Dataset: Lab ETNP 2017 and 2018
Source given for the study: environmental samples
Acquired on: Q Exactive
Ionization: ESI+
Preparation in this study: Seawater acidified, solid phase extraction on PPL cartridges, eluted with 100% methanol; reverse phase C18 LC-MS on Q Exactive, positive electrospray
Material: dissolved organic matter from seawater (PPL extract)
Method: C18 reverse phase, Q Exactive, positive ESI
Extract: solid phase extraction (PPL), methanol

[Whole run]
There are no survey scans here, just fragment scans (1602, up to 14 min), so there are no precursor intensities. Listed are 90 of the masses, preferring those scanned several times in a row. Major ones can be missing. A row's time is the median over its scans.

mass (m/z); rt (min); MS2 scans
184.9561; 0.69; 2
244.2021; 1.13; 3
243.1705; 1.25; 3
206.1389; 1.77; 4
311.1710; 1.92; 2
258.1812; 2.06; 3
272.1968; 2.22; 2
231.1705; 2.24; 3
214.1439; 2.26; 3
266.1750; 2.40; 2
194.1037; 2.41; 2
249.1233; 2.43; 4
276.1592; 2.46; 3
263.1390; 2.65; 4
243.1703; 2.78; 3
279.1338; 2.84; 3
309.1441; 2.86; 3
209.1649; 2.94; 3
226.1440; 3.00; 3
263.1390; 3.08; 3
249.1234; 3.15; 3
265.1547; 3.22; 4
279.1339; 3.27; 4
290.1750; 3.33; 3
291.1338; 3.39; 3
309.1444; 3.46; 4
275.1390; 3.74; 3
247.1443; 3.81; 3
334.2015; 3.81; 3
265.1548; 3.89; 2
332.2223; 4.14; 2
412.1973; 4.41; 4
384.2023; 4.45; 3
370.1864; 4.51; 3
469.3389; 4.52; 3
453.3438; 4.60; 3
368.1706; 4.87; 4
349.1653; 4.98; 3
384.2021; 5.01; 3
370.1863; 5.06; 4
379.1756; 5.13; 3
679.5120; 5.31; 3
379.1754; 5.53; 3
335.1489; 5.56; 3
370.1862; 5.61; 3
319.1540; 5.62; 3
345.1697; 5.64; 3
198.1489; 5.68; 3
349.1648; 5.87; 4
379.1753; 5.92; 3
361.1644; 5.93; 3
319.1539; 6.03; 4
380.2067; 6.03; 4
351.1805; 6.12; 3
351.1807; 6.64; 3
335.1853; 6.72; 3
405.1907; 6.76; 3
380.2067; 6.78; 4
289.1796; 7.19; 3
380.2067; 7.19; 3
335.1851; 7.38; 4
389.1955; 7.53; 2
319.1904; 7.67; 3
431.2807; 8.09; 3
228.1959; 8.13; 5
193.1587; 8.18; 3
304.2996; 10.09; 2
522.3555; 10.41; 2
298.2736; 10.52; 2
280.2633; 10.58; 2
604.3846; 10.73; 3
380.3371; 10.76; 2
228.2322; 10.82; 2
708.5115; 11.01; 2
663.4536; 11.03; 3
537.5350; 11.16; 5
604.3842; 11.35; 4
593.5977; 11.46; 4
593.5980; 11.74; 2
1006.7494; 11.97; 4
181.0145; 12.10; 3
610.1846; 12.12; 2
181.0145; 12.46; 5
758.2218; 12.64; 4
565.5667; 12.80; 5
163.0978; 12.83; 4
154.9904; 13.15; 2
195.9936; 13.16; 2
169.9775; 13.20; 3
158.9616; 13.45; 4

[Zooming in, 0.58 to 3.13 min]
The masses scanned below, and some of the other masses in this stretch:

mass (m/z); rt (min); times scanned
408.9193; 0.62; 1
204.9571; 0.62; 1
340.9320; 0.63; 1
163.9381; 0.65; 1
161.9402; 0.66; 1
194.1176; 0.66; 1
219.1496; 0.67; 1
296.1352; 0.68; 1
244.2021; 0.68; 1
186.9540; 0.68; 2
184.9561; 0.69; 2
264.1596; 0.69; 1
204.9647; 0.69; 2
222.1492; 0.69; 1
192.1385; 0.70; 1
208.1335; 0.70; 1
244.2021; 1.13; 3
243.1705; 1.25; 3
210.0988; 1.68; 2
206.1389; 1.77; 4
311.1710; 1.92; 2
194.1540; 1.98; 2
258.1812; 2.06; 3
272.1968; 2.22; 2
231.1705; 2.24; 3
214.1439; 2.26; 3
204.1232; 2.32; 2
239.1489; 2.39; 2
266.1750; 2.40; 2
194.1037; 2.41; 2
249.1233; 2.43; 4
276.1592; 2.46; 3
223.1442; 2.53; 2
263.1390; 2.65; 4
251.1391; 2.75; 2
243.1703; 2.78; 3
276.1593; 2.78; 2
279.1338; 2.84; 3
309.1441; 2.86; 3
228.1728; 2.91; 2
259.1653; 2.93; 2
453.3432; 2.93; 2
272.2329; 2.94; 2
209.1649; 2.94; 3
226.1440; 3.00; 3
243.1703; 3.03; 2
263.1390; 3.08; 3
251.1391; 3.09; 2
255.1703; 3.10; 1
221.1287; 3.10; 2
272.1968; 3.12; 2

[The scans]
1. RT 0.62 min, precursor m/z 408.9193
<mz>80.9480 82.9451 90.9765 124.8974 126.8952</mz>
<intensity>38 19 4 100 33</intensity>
Reads as inorganic or metal-containing ion.

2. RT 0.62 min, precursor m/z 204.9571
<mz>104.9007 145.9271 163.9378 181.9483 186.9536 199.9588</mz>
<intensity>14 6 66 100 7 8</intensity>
Reads as inorganic or metal-containing ion.

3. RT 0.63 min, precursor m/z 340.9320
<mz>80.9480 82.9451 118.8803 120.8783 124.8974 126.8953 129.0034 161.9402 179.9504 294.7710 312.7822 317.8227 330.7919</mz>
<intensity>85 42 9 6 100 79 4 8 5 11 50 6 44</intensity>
Reads as inorganic or metal-containing ion.

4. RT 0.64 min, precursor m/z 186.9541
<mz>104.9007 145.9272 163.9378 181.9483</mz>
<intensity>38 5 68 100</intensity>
Reads as inorganic or metal-containing ion.

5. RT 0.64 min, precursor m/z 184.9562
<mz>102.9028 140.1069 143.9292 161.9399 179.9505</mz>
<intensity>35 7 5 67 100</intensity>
Reads as inorganic or metal-containing ion.

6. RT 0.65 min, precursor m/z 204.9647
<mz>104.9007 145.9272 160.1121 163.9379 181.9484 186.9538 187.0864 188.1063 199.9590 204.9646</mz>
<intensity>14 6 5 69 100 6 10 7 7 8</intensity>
Reads as inorganic or metal-containing ion.

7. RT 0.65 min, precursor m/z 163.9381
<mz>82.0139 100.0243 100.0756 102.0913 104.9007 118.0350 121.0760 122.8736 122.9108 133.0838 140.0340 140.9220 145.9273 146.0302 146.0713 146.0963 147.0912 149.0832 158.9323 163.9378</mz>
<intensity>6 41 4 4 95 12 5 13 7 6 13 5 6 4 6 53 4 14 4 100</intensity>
No confident formula. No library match.

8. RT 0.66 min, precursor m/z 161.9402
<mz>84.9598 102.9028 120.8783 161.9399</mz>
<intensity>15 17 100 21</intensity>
Reads as inorganic or metal-containing ion.

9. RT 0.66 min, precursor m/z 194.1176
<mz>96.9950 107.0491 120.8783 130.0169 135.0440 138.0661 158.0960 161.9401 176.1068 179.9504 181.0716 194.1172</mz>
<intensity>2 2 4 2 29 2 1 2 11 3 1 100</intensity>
C11H16NO2+; most likely C11H15NO2 as [M+H]+. No structure assigned.
Assigned peaks: 194.1172 C11H16NO2+ (precursor) | 176.1068 C11H14NO+ (loss of H2O) | 158.0960 C11H12N+ (loss of 2 H2O) | 135.0440 C8H7O2+ (loss of C3H9N) | 107.0491 C7H7O+ (loss of C4H9NO)
Candidates for C11H15NO2 [M+H]+, with the chance of each: 2-phenyl-2-(propylamino)acetic acid, CCCNC(C(=O)O)c1ccccc1 0.13 | not listed 0.87

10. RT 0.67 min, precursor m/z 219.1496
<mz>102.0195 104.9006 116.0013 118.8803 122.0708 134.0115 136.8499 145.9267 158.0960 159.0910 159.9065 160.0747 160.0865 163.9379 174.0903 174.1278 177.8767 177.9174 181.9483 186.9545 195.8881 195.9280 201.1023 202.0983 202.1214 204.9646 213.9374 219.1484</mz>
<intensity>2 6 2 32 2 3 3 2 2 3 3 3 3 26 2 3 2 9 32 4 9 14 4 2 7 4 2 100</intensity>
Tentative composition C13H19N2O+. The call may need more than this one scan.

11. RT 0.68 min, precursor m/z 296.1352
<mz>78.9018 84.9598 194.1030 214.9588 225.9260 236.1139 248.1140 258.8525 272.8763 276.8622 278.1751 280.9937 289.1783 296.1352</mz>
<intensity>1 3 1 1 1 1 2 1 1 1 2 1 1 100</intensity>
Tentative composition C11H22NO8+. A better scan would help confirm this.

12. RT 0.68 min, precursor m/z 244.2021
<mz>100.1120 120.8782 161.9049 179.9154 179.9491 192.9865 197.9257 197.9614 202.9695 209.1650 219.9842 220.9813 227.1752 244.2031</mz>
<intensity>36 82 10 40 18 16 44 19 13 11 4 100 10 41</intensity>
Composition C12H26N3O2+; not identified further. A better scan would help confirm this. Much of the strong signal is not assigned to this ion.

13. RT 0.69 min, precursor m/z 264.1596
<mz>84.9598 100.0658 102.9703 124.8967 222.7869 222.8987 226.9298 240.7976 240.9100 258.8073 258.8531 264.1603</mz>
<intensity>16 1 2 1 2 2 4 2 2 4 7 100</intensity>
Composition C15H22NO3+; not identified further. A better scan would help confirm this.

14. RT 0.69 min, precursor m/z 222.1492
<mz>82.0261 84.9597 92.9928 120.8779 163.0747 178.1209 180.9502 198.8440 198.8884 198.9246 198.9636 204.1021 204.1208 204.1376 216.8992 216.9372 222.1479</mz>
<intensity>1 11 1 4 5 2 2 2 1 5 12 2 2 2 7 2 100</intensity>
Tentative composition C13H20NO2+. A better scan would help confirm this.

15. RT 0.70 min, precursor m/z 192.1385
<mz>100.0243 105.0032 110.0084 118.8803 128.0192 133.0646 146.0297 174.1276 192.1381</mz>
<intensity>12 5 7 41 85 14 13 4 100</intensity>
Composition C12H18NO+; not identified further. Much of the strong signal is not assigned to this ion.

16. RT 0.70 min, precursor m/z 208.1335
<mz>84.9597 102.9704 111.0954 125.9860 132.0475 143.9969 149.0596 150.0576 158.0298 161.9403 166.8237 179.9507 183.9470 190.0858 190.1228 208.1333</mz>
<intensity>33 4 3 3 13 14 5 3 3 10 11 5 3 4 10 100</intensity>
Tentative composition C12H18NO2+. May be an in-source fragment.

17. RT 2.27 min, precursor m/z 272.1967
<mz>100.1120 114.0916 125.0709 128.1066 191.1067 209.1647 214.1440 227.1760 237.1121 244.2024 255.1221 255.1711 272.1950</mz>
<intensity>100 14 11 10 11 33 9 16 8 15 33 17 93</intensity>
Losses from the precursor: NH3 to 255.1711, CO to 244.2024, CH3NO to 227.1760. Small ions: 128.1066 C7H14NO+, 125.0709 C6H9N2O+, 114.0916 C6H12NO+, 100.1120 C6H14N+. No confident formula. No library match.

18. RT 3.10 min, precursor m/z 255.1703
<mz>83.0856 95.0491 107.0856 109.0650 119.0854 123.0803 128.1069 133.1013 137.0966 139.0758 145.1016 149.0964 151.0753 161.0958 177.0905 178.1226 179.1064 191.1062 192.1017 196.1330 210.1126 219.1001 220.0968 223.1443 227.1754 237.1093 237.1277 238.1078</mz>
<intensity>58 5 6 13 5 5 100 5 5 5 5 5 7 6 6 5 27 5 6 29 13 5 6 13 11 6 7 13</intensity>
Losses from the precursor: CO to 227.1754, CH4O to 223.1443, C2H7N to 210.1126. Tentative formulas, best first: C13H23N2O3+, score 0.54. Under C13H23N2O3+: fragments: 227.1754 C12H23N2O2+, 223.1443 C12H19N2O2+, 210.1126 C11H16NO3+, 196.1330 C11H18NO2+, 192.1017 C11H14NO2+, 191.1062 C12H15O2+, 179.1064 C11H15O2+, 178.1226 C11H16NO+, 177.0905 C11H13O2+, 161.0958 C11H13O+, 151.0753 C9H11O2+, 149.0964 C10H13O+, 145.1016 C11H13+, 139.0758 C8H11O2+, 137.0966 C9H13O+, 133.1013 C10H13+, 128.1069 C7H14NO+, 123.0803 C8H11O+, 119.0854 C9H11+, 109.0650 C7H9O+, 107.0856 C8H11+, 95.0491 C6H7O+, 83.0856 C6H11+. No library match.

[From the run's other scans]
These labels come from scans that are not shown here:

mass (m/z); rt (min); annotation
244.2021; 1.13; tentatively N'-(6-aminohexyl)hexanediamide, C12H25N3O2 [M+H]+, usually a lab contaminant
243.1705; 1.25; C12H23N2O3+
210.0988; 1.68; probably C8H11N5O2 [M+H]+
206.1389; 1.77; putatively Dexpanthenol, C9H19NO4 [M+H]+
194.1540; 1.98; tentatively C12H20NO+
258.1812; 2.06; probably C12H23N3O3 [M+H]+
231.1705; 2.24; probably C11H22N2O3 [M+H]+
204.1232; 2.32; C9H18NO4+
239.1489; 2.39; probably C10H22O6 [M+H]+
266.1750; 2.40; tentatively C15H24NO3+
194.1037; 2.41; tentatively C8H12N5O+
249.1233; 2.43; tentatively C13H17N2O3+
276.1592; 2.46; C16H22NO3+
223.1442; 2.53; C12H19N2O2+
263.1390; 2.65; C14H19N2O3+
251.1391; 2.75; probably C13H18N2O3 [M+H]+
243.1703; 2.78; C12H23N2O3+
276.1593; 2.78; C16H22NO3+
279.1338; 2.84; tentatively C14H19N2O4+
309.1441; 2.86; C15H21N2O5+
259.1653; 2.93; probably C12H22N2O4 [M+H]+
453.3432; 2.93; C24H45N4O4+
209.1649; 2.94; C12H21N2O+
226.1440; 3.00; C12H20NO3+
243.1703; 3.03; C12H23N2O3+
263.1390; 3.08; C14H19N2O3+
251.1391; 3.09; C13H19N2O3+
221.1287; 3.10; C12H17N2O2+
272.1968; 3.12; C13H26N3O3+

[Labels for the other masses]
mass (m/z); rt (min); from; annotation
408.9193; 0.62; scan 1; probably an inorganic or metal-containing ion
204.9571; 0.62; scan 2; probably an inorganic or metal-containing ion
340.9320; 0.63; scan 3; probably an inorganic or metal-containing ion
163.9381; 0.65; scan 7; unknown
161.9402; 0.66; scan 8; probably an inorganic or metal-containing ion
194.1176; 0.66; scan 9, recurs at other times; probably C11H15NO2 [M+H]+ (perhaps background, or a peak's tail)
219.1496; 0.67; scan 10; tentatively C13H19N2O+
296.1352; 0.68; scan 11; tentatively C11H22NO8+
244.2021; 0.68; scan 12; probably C12H26N3O2+ (the spectrum may be mixed)
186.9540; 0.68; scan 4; probably an inorganic or metal-containing ion
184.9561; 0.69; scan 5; probably an inorganic or metal-containing ion
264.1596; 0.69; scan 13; probably C15H22NO3+
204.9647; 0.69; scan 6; probably an inorganic or metal-containing ion
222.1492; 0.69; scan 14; tentatively C13H20NO2+
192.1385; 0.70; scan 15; probably C12H18NO+ (the spectrum may be mixed)
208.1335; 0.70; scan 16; tentatively C12H18NO2+
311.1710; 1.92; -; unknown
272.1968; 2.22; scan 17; unknown
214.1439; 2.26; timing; probably [M+H-NH3]+ of the molecule that gives 231.1705 (C11H22N2O3)
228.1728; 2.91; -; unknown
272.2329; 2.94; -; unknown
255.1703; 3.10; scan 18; unknown

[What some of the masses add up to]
- At 2.24 min, 2 masses probably come from one molecule, C11H22N2O3: 231.1705 [M+H]+ and 214.1439 [M+H-NH3]+.